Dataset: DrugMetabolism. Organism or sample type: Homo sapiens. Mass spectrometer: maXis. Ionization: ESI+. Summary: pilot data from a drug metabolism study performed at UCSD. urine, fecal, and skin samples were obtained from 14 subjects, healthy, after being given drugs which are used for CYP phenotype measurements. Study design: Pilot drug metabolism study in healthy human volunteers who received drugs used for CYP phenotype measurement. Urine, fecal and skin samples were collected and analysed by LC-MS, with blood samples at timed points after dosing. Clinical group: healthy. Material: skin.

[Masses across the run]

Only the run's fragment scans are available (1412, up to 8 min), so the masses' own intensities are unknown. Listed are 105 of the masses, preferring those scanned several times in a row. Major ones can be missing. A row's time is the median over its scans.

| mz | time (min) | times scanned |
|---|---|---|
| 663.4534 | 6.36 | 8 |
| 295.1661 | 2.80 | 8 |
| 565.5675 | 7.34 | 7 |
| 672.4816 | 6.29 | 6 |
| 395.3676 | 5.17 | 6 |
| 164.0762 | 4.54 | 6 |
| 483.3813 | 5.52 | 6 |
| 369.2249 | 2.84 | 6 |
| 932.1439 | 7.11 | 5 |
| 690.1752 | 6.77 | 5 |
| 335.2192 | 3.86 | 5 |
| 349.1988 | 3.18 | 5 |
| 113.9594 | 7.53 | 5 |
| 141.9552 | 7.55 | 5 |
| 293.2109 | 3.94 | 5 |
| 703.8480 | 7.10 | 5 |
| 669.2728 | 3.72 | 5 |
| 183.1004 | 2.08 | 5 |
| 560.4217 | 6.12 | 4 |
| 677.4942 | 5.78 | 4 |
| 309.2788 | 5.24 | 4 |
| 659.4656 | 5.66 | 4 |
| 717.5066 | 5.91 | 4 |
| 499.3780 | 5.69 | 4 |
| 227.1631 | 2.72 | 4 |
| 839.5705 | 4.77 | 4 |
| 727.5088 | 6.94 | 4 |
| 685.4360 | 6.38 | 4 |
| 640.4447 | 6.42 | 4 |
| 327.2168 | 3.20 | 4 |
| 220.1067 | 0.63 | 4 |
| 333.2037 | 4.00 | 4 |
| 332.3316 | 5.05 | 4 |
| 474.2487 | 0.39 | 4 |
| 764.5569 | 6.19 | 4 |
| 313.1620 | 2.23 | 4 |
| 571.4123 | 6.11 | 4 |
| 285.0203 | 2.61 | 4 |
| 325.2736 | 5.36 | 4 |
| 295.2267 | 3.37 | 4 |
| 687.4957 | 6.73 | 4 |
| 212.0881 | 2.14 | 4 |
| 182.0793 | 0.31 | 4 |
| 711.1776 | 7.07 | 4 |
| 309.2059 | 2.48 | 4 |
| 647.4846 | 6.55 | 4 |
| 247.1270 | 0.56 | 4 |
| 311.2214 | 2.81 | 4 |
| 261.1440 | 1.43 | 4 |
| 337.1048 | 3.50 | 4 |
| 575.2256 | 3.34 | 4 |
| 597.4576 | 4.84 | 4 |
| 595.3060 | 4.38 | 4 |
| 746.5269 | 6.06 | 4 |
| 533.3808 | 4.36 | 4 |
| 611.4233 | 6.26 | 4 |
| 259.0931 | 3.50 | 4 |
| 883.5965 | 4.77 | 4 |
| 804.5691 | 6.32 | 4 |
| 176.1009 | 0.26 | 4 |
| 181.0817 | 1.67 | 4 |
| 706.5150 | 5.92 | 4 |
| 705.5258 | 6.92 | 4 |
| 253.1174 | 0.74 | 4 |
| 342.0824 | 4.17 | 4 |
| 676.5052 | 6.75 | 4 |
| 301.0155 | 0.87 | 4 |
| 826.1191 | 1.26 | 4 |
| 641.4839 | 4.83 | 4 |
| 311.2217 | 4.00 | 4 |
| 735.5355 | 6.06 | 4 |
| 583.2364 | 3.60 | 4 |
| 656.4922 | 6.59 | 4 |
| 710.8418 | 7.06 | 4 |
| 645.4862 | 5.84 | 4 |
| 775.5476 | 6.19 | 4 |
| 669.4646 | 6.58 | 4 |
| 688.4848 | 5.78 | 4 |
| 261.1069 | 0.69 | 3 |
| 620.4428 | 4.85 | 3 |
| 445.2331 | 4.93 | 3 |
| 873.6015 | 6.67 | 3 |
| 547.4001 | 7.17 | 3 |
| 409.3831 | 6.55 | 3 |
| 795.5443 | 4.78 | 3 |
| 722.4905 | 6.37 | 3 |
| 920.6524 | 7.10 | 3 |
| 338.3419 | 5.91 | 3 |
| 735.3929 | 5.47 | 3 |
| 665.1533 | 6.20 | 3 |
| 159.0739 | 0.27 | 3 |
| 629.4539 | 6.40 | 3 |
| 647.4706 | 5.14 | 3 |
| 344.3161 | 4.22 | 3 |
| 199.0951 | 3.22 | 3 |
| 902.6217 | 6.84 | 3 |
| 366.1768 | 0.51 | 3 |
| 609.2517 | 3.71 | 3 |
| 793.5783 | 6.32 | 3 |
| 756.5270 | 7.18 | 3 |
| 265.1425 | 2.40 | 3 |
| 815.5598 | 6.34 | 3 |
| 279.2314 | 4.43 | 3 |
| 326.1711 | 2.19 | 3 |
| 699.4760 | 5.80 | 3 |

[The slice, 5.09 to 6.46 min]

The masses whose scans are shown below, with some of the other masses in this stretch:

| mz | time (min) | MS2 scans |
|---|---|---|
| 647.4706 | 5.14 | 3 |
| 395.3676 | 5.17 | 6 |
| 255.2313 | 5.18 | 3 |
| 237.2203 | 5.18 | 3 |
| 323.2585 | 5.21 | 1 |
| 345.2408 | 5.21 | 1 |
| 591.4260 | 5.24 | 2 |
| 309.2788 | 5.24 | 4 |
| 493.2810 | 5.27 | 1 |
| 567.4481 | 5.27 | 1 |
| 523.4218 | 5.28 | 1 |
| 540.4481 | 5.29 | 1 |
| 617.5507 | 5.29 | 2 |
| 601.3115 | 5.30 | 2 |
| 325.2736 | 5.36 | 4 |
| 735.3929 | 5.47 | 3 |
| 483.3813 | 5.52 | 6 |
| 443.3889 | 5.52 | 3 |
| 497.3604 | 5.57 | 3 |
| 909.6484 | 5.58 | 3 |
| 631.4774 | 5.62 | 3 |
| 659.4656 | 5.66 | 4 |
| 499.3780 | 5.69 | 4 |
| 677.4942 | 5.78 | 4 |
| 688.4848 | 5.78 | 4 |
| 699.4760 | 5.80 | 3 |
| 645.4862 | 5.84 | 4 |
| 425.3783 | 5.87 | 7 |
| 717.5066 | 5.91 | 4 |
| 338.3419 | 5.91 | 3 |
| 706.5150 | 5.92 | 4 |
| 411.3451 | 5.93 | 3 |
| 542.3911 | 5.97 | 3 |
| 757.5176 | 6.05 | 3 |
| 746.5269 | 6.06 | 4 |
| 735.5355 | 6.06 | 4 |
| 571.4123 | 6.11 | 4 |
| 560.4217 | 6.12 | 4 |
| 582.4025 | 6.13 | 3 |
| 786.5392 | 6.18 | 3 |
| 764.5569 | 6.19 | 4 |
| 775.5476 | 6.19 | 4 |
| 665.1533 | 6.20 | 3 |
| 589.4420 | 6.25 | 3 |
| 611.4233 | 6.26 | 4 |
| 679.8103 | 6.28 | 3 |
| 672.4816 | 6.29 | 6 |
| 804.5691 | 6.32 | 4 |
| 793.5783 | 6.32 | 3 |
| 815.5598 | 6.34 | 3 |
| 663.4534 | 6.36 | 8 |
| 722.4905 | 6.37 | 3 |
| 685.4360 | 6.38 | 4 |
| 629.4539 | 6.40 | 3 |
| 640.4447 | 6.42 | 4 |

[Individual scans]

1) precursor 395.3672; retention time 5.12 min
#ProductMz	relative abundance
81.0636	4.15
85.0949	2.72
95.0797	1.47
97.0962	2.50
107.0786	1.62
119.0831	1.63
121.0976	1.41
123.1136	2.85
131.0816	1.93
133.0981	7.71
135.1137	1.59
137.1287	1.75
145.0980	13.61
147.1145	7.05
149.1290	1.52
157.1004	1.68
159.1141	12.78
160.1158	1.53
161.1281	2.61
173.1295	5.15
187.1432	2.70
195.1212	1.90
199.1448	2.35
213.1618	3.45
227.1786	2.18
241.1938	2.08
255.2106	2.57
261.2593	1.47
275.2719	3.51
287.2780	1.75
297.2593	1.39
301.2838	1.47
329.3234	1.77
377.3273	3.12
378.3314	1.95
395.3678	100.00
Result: Tentative composition C29H47+. A better scan would help confirm this.

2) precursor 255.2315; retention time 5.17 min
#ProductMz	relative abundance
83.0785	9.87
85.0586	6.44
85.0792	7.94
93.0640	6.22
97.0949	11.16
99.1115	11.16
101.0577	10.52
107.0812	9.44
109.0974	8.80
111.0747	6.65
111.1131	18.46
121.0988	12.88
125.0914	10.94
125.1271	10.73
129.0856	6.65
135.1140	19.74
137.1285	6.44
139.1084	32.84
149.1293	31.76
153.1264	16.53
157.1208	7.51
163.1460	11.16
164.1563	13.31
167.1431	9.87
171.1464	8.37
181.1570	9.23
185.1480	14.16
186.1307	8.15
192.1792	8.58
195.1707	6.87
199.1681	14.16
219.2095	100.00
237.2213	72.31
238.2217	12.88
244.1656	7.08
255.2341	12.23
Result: Ion formula C16H31O2+; adduct and structure open.
Annotated peaks: 101.0577: C5H9O2+ (C11H22 lost); 153.1264: C10H17O+ (C6H14O lost); 157.1208: C9H17O2+ (C7H14 lost); 167.1431: C11H19O+ (C5H12O lost); 181.1570: C12H21O+ (C4H10O lost); 199.1681: C12H23O2+ (C4H8 lost); 219.2095: C16H27+ (2 H2O lost); 237.2213: C16H29O+ (H2O lost)

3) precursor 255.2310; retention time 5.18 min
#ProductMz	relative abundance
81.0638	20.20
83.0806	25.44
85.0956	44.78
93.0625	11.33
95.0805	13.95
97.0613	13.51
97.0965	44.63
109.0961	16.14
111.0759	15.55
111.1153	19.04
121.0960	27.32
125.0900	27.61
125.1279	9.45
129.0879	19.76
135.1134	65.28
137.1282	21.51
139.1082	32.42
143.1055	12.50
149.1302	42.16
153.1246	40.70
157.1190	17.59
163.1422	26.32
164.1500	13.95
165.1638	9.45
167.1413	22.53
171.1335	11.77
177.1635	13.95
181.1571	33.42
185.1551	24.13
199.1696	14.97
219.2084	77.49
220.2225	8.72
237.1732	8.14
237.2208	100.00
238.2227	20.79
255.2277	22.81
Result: Ion formula C16H31O2+; adduct and structure open. Much of the strong signal is not assigned to this ion.

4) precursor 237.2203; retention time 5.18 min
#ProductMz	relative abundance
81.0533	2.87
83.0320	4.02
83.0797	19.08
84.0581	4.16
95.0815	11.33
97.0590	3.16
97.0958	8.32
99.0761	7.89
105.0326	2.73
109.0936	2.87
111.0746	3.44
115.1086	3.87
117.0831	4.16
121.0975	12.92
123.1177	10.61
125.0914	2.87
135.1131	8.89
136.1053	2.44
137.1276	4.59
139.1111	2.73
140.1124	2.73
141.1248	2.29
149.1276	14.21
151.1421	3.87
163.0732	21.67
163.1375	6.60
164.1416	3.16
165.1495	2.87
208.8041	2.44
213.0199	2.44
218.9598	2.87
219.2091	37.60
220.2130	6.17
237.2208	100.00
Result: Tentative composition C16H29O+.

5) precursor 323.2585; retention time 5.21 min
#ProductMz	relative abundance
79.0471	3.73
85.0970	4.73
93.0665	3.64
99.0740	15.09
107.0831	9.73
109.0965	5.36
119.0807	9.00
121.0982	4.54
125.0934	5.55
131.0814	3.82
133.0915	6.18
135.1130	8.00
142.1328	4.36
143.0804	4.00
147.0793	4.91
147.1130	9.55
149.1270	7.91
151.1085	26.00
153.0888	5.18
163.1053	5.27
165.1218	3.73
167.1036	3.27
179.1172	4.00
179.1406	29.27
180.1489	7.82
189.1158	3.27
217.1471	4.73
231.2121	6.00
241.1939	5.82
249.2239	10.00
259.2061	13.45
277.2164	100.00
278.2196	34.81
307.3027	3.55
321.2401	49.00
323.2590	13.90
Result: Likely formula C20H34O3 ([M+H]+, ion C20H35O3+).
Annotated peaks: 147.0793: C10H11O+; 153.0888: C9H13O2+ (C11H22O lost); 179.1406: C12H19O+ (C8H16O2 lost); 231.2121: C17H27+ (C3H8O3 lost); 241.1939: C18H25+; 259.2061: C18H27O+; 277.2164: C18H29O2+ (C2H6O lost); 323.2590: C20H35O3+ precursor

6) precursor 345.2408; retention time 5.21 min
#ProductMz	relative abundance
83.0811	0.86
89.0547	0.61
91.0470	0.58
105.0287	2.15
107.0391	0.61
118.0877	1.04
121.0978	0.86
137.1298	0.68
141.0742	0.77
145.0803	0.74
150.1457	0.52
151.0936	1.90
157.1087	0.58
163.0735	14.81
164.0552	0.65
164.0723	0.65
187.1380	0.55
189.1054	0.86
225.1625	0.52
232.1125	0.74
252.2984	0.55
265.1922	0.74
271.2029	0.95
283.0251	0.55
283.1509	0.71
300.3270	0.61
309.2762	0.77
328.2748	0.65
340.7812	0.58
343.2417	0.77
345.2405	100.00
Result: Appears at about the same time as scan 5, and together they fit one molecule, C20H34O3, as [M+H]+ there and [M+Na]+ here. So this ion is probably C20H34NaO3+.

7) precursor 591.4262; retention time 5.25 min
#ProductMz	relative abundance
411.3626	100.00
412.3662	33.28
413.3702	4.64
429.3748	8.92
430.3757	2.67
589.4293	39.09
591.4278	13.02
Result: Likely formula C35H58O7 ([M+H]+, ion C35H59O7+).
Structure candidates for C35H58O7 [M+H]+, most likely first: CCC(CCC(C)C1CCC2C3C(=O)C=C4CC(OC5OC(CO)C(O)C(O)C5O)CCC4(C)C3CCC12C)C(C)C, p=0.47; none of these, p=0.53
Annotated peaks: 411.3626: C29H47O+ (C6H12O6 lost); 429.3748: C29H49O2+ (C6H10O5 lost); 591.4278: C35H59O7+ precursor

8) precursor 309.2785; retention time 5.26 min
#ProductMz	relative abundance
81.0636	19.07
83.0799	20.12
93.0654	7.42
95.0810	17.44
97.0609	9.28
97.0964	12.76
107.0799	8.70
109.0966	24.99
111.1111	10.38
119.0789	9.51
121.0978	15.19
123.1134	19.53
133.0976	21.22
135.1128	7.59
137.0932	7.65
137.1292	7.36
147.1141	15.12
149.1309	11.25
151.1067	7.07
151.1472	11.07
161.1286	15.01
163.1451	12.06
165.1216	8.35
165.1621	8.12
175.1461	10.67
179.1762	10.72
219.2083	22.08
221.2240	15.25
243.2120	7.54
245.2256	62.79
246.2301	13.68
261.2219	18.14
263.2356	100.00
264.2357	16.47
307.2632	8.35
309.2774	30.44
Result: Ion formula C20H37O2+; adduct and structure open. A better scan would help confirm this.

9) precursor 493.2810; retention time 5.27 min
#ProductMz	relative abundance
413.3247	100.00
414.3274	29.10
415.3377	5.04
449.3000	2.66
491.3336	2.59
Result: [M+Na]+ of C22H46O8S; a weak lead is CCCCCCCCCCCCCCOCCOCCOCCOCCOS(=O)(=O)O or something close to it. Class: Organic sulfuric acids and derivatives.
Annotated peaks: 413.3247: C22H46NaO5+ (SO3 lost)

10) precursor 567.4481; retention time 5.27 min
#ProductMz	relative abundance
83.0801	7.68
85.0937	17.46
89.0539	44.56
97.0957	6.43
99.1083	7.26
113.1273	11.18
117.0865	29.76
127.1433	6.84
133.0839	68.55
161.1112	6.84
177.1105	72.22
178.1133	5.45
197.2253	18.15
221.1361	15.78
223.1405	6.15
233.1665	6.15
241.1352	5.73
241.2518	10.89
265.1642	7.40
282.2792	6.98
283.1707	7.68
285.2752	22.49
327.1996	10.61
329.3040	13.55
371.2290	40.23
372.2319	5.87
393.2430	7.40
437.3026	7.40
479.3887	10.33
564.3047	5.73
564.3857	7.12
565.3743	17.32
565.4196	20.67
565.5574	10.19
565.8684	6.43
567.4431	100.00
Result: Tentative composition C30H63O9+.
Structure candidates for C30H62O9 [M+H]+, most likely first: CCCCCCCCCCCCCCOCCOCCOCCOCCOCCOCCOCCOCCO, p=0.43; CC(C)(C)OCCCCCCCCCCCCOCCOCCOCCOCCOCCOCCOCCO, p=0.08; none of these, p=0.49
Annotated peaks: 133.0839: C6H13O3+; 177.1105: C8H17O4+; 197.2253: C14H29+; 221.1361: C10H21O5+; 241.2518: C16H33O+; 265.1642: C12H25O6+; 285.2752: C18H37O2+; 327.1996: C14H31O8+; 329.3040: C20H41O3+; 371.2290: C16H35O9+ (C14H28 lost); 479.3887: C26H55O7+ (C4H8O2 lost); 567.4431: C30H63O9+ precursor

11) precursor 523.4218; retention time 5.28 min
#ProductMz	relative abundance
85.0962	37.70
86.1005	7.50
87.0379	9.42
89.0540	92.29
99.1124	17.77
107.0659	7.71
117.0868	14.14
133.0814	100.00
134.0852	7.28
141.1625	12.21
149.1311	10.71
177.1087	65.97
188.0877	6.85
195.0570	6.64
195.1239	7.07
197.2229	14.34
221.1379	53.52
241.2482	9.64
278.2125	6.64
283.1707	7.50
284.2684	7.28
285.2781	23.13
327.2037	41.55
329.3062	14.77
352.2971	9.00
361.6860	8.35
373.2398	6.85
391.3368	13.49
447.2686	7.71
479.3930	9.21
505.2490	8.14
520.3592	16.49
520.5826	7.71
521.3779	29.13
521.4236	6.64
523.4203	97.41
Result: Tentative composition C28H59O8+. Much of the strong signal is not assigned to this ion.

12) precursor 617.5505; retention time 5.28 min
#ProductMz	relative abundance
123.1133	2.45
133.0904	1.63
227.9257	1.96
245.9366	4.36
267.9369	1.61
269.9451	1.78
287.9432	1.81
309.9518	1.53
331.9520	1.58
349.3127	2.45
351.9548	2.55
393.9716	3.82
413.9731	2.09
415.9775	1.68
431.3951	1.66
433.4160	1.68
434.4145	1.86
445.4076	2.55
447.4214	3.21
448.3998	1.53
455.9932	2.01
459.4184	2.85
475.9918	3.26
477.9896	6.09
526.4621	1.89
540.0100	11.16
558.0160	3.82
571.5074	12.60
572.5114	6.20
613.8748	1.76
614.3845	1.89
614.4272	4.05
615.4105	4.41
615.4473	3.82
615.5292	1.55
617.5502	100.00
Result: Ion formula C40H73O4+; adduct and structure open. A better scan would help confirm this.

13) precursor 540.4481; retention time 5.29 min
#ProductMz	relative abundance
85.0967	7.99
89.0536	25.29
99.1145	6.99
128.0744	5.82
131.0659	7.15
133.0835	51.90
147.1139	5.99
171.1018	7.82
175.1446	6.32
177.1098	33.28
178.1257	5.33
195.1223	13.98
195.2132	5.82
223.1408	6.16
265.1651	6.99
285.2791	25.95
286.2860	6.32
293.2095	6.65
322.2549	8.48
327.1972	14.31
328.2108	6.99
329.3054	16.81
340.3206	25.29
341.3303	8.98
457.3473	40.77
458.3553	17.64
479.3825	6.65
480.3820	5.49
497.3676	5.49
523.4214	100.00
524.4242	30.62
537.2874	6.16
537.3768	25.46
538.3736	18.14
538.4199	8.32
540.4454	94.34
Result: Tentative composition C28H62NO8+. Another ion of the same compound would help confirm this.

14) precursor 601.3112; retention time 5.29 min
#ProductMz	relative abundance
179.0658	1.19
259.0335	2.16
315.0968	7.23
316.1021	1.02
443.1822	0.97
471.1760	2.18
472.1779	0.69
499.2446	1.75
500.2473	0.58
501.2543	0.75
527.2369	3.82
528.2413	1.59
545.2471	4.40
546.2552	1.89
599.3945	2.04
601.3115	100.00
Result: Likely formula C28H51O10P ([M+Na]+, ion C28H51NaO10P+).
Annotated peaks: 179.0658: C8H12NaO3+; 471.1760: C20H33NaO9P+ (C8H18O lost); 527.2369: C24H41NaO9P+ (C4H10O lost); 545.2471: C24H43NaO10P+ (C4H8 lost); 601.3115: C28H51NaO10P+ precursor

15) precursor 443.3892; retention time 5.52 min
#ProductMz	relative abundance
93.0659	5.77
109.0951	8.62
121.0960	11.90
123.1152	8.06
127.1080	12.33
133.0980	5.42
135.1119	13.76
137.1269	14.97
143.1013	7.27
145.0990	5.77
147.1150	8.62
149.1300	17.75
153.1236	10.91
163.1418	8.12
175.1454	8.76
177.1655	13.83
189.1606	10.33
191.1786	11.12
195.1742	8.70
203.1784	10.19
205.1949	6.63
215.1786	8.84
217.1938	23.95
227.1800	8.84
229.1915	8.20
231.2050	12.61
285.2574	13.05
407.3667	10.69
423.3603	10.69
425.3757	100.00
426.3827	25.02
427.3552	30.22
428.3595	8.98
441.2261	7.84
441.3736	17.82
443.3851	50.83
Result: Ion formula C30H51O2+; adduct and structure open. Class: Prenol lipids.
Structure candidates for C30H50O2 [M+H]+, most likely first: Faradiol, CC1=CCC2(C)C(O)CC3(C)C(CCC4C5(C)CCC(O)C(C)(C)C5CCC43C)C2C1C, p=0.07; 3-epi-glochidiol, C=C(C)C1CCC2(C)CCC3(C)C(CCC4C5(C)C(O)CC(O)C(C)(C)C5CCC43C)C12, p=0.05; Calenduladiol, C=C(C)C1CCC2(C)C(O)CC3(C)C(CCC4C5(C)CCC(O)C(C)(C)C5CCC43C)C12, p=0.05; none of these, p=0.83
Annotated peaks: 123.1152: C9H15+; 145.0990: C11H13+; 147.1150: C11H15+; 191.1786: C14H23+; 195.1742: C13H23O+; 203.1784: C15H23+; 205.1949: C15H25+; 215.1786: C16H23+; 217.1938: C16H25+; 227.1800: C17H23+; 285.2574: C21H33+ (C9H18O2 lost); 407.3667: C30H47+ (2 H2O lost); 425.3757: C30H49O+ (H2O lost); 427.3552: C29H47O2+ (CH4 lost); 443.3851: C30H51O2+ precursor

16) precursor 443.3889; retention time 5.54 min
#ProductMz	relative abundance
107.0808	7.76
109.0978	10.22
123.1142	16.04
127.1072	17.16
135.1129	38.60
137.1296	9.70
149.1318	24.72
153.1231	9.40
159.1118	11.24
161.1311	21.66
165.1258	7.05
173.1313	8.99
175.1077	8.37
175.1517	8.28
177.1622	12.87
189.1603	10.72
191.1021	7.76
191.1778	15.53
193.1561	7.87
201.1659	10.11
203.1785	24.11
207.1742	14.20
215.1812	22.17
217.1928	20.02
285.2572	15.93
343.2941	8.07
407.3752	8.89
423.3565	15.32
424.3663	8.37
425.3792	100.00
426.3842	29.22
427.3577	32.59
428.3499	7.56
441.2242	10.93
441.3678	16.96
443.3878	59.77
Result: Ion formula C30H51O2+; adduct and structure open. Class: Prenol lipids.
Structure candidates, most likely first: Protopanaxadiol, CC(C)=CCCC(C)(O)C1CCC2(C)C1C(O)CC1C3(C)CCC(O)C(C)(C)C3CCC12C as [M+H-H2O]+, p=0.07; Betulin, C=C(C)C1CCC2(CO)CCC3(C)C(CCC4C5(C)CCC(O)C(C)(C)C5CCC43C)C12 as [M+H]+, p=0.04; 3-epi-glochidiol, C=C(C)C1CCC2(C)CCC3(C)C(CCC4C5(C)C(O)CC(O)C(C)(C)C5CCC43C)C12 as [M+H]+, p=0.03; none of these, p=0.86
Annotated peaks: 149.1318: C11H17+; 161.1311: C12H17+; 165.1258: C11H17O+; 173.1313: C13H17+; 177.1622: C13H21+; 191.1778: C14H23+; 193.1561: C13H21O+; 203.1785: C15H23+; 207.1742: C14H23O+; 217.1928: C16H25+; 285.2572: C21H33+ (C9H18O2 lost); 425.3792: C30H49O+ (H2O lost); 427.3577: C29H47O2+ (CH4 lost); 443.3878: C30H51O2+ precursor

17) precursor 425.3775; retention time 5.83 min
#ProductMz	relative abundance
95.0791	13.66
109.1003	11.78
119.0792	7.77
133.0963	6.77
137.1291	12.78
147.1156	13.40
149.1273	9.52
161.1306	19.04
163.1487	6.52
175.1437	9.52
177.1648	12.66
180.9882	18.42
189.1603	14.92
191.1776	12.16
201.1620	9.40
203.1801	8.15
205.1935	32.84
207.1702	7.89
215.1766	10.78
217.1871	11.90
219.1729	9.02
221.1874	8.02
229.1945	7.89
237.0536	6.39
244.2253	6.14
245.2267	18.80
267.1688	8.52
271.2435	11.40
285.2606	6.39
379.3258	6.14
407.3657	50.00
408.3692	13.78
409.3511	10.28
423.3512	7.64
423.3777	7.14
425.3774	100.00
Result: Ion formula C30H49O+; adduct and structure open. Class: Prenol lipids.
Annotated peaks: 109.1003: C8H13+; 147.1156: C11H15+; 161.1306: C12H17+; 163.1487: C12H19+; 177.1648: C13H21+; 191.1776: C14H23+; 201.1620: C15H21+; 203.1801: C15H23+; 205.1935: C15H25+; 215.1766: C16H23+; 219.1729: C15H23O+; 221.1874: C15H25O+; 229.1945: C17H25+ (C13H24O lost); 245.2267: C18H29+ (C12H20O lost); 271.2435: C20H31+ (C10H18O lost); 407.3657: C30H47+ (H2O lost); 425.3774: C30H49O+ precursor

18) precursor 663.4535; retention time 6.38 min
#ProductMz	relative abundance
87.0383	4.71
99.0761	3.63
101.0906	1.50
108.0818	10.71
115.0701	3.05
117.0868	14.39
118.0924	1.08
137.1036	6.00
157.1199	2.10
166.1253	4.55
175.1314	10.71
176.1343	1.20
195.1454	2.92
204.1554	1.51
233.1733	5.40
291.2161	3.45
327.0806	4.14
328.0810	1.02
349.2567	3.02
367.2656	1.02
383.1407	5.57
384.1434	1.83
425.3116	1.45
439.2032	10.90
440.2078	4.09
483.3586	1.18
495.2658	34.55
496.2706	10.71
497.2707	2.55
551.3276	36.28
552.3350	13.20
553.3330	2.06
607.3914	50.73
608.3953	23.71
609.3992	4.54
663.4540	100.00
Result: Formula C42H63O4P, ion [M+H]+. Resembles Tris(2,4-di-tert-butylphenyl)phosphate (CC(C)(C)c1ccc(OP(=O)(Oc2ccc(C(C)(C)C)cc2C(C)(C)C)Oc2ccc(C(C)(C)C)cc2C(C)(C)C)c(C(C)(C)C)c1) but not peak for peak; possibly an isomer. Belongs to Organic acids and derivatives > Organic phosphoric acids and derivatives.
Annotated peaks: 383.1407: C22H24O4P+; 439.2032: C26H32O4P+; 495.2658: C30H40O4P+ (C12H24 lost); 551.3276: C34H48O4P+ (C8H16 lost); 607.3914: C38H56O4P+ (C4H8 lost); 663.4540: C42H64O4P+ precursor

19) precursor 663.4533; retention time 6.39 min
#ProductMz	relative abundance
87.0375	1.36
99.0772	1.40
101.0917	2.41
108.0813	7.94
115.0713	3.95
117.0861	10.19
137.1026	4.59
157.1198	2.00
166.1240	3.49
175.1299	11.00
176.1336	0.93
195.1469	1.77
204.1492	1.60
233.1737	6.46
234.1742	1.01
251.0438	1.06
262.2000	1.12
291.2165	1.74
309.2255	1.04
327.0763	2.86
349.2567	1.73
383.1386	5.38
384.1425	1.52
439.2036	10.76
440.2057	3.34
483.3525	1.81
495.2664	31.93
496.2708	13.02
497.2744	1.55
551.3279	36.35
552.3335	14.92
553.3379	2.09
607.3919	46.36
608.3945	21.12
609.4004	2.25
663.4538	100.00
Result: Formula C42H63O4P, ion [M+H]+. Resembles Tris(2,4-di-tert-butylphenyl)phosphate (CC(C)(C)c1ccc(OP(=O)(Oc2ccc(C(C)(C)C)cc2C(C)(C)C)Oc2ccc(C(C)(C)C)cc2C(C)(C)C)c(C(C)(C)C)c1) but not peak for peak; possibly an isomer. Class: Organic acids and derivatives > Organic phosphoric acids and derivatives.
Annotated peaks: 383.1386: C22H24O4P+; 439.2036: C26H32O4P+; 495.2664: C30H40O4P+ (C12H24 lost); 551.3279: C34H48O4P+ (C8H16 lost); 607.3919: C38H56O4P+ (C4H8 lost); 663.4538: C42H64O4P+ precursor

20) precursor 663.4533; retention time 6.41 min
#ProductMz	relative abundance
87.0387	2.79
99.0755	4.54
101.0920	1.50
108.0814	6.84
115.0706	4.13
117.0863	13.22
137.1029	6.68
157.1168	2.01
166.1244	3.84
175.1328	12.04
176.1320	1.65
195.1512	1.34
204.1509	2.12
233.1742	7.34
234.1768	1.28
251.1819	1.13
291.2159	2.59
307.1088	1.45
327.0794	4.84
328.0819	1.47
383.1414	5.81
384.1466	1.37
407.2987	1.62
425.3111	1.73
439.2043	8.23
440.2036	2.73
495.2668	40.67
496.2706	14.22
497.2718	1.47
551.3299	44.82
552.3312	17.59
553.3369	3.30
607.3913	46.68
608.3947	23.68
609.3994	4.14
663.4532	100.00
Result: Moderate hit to Tris(2,4-di-tert-butylphenyl)phosphate, CC(C)(C)c1ccc(OP(=O)(Oc2ccc(C(C)(C)C)cc2C(C)(C)C)Oc2ccc(C(C)(C)C)cc2C(C)(C)C)c(C(C)(C)C)c1; C42H63O4P as [M+H]+. The formula is firmer than the structure. Class: Organic acids and derivatives > Organic phosphoric acids and derivatives.
Annotated peaks: 383.1414: C22H24O4P+; 439.2043: C26H32O4P+; 495.2668: C30H40O4P+ (C12H24 lost); 551.3299: C34H48O4P+ (C8H16 lost); 607.3913: C38H56O4P+ (C4H8 lost); 663.4532: C42H64O4P+ precursor

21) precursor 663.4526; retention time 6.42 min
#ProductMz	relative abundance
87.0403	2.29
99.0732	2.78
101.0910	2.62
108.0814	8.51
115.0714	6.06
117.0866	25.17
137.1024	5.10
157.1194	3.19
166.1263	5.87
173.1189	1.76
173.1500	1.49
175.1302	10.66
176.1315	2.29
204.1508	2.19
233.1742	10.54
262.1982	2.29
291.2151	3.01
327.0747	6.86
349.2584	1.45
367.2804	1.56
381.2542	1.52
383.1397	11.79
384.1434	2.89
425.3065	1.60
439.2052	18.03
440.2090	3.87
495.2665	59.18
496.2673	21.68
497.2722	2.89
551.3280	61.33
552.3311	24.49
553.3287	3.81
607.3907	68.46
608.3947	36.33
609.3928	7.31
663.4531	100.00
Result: Formula C42H63O4P, ion [M+H]+. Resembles Tris(2,4-di-tert-butylphenyl)phosphate (CC(C)(C)c1ccc(OP(=O)(Oc2ccc(C(C)(C)C)cc2C(C)(C)C)Oc2ccc(C(C)(C)C)cc2C(C)(C)C)c(C(C)(C)C)c1) but not peak for peak; possibly an isomer. Class: Organic acids and derivatives > Organic phosphoric acids and derivatives.
Annotated peaks: 327.0747: C18H16O4P+; 383.1397: C22H24O4P+; 439.2052: C26H32O4P+; 495.2665: C30H40O4P+ (C12H24 lost); 551.3280: C34H48O4P+ (C8H16 lost); 607.3907: C38H56O4P+ (C4H8 lost); 663.4531: C42H64O4P+ precursor

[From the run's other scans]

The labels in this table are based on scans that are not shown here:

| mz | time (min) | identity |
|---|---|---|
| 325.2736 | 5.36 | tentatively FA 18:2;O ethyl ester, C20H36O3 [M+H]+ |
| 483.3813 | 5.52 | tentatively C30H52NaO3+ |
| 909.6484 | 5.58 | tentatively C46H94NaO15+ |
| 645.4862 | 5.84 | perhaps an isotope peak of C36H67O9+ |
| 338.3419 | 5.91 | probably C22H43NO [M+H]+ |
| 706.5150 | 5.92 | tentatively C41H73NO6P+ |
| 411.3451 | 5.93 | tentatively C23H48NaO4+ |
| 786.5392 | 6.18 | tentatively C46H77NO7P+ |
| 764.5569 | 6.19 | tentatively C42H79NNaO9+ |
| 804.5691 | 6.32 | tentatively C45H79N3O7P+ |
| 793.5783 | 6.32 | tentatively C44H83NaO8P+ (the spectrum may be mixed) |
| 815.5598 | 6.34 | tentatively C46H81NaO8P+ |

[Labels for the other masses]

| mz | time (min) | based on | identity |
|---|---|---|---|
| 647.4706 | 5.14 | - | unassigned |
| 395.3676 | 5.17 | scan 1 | tentatively C29H47+ |
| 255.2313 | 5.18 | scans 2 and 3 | C16H31O2+ |
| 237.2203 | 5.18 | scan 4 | tentatively C16H29O+ |
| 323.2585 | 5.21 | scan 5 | probably C20H34O3 [M+H]+ |
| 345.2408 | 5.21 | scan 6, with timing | probably [M+Na]+ of the molecule that gives 323.2585 (C20H34O3) |
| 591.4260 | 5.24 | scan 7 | probably C35H58O7 [M+H]+ |
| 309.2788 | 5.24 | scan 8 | probably C20H37O2+ |
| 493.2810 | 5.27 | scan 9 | tentatively CCCCCCCCCCCCCCOCCOCCOCCOCCOS(=O)(=O)O or an isomer, C22H46O8S [M+Na]+, usually a lab contaminant |
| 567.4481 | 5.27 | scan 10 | tentatively C30H63O9+, in a PEG-type series, so probably a contaminant |
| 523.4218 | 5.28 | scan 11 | tentatively C28H59O8+ (the spectrum may be mixed), in a PEG-type series, so probably a contaminant |
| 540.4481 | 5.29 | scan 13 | tentatively C28H62NO8+ |
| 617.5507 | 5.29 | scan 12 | probably C40H73O4+ |
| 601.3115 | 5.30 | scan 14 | probably C28H51O10P [M+Na]+ |
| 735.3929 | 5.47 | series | probably an ethoxylated polymer, in a series 44.026 Da apart in neutral mass |
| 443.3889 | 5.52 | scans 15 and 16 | C30H51O2+ |
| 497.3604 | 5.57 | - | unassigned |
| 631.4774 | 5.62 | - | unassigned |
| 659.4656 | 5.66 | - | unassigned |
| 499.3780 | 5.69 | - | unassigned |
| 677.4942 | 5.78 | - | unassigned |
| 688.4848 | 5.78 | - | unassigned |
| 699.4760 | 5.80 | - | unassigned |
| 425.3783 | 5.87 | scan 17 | C30H49O+ |
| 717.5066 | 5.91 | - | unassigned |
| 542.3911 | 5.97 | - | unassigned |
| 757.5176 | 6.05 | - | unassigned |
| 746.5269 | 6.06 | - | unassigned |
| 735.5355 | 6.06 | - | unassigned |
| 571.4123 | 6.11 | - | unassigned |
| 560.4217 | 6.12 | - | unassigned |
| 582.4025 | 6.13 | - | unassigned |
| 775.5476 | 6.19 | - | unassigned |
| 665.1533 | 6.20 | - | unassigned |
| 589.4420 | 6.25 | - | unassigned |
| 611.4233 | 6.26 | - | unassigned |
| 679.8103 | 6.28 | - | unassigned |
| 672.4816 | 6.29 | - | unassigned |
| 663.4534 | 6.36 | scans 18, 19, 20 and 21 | tentatively Tris(2,4-di-tert-butylphenyl)phosphate or an isomer, C42H63O4P [M+H]+, usually a lab contaminant |
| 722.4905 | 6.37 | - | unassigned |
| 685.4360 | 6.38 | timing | probably [M+Na]+ of the molecule that gives 663.4534 (tentatively Tris(2,4-di-tert-butylphenyl)phosphate or an isomer), usually a lab contaminant |
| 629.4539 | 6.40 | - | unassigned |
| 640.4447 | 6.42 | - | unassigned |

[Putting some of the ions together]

- At 5.21 min, 2 masses probably come from one molecule, C20H34O3: 323.2585 [M+H]+ and 345.2408 [M+Na]+.
- At 6.36 min, 2 masses probably come from one molecule, tentatively Tris(2,4-di-tert-butylphenyl)phosphate or an isomer (C42H63O4P), usually a lab contaminant: 663.4534 [M+H]+ and 685.4360 [M+Na]+.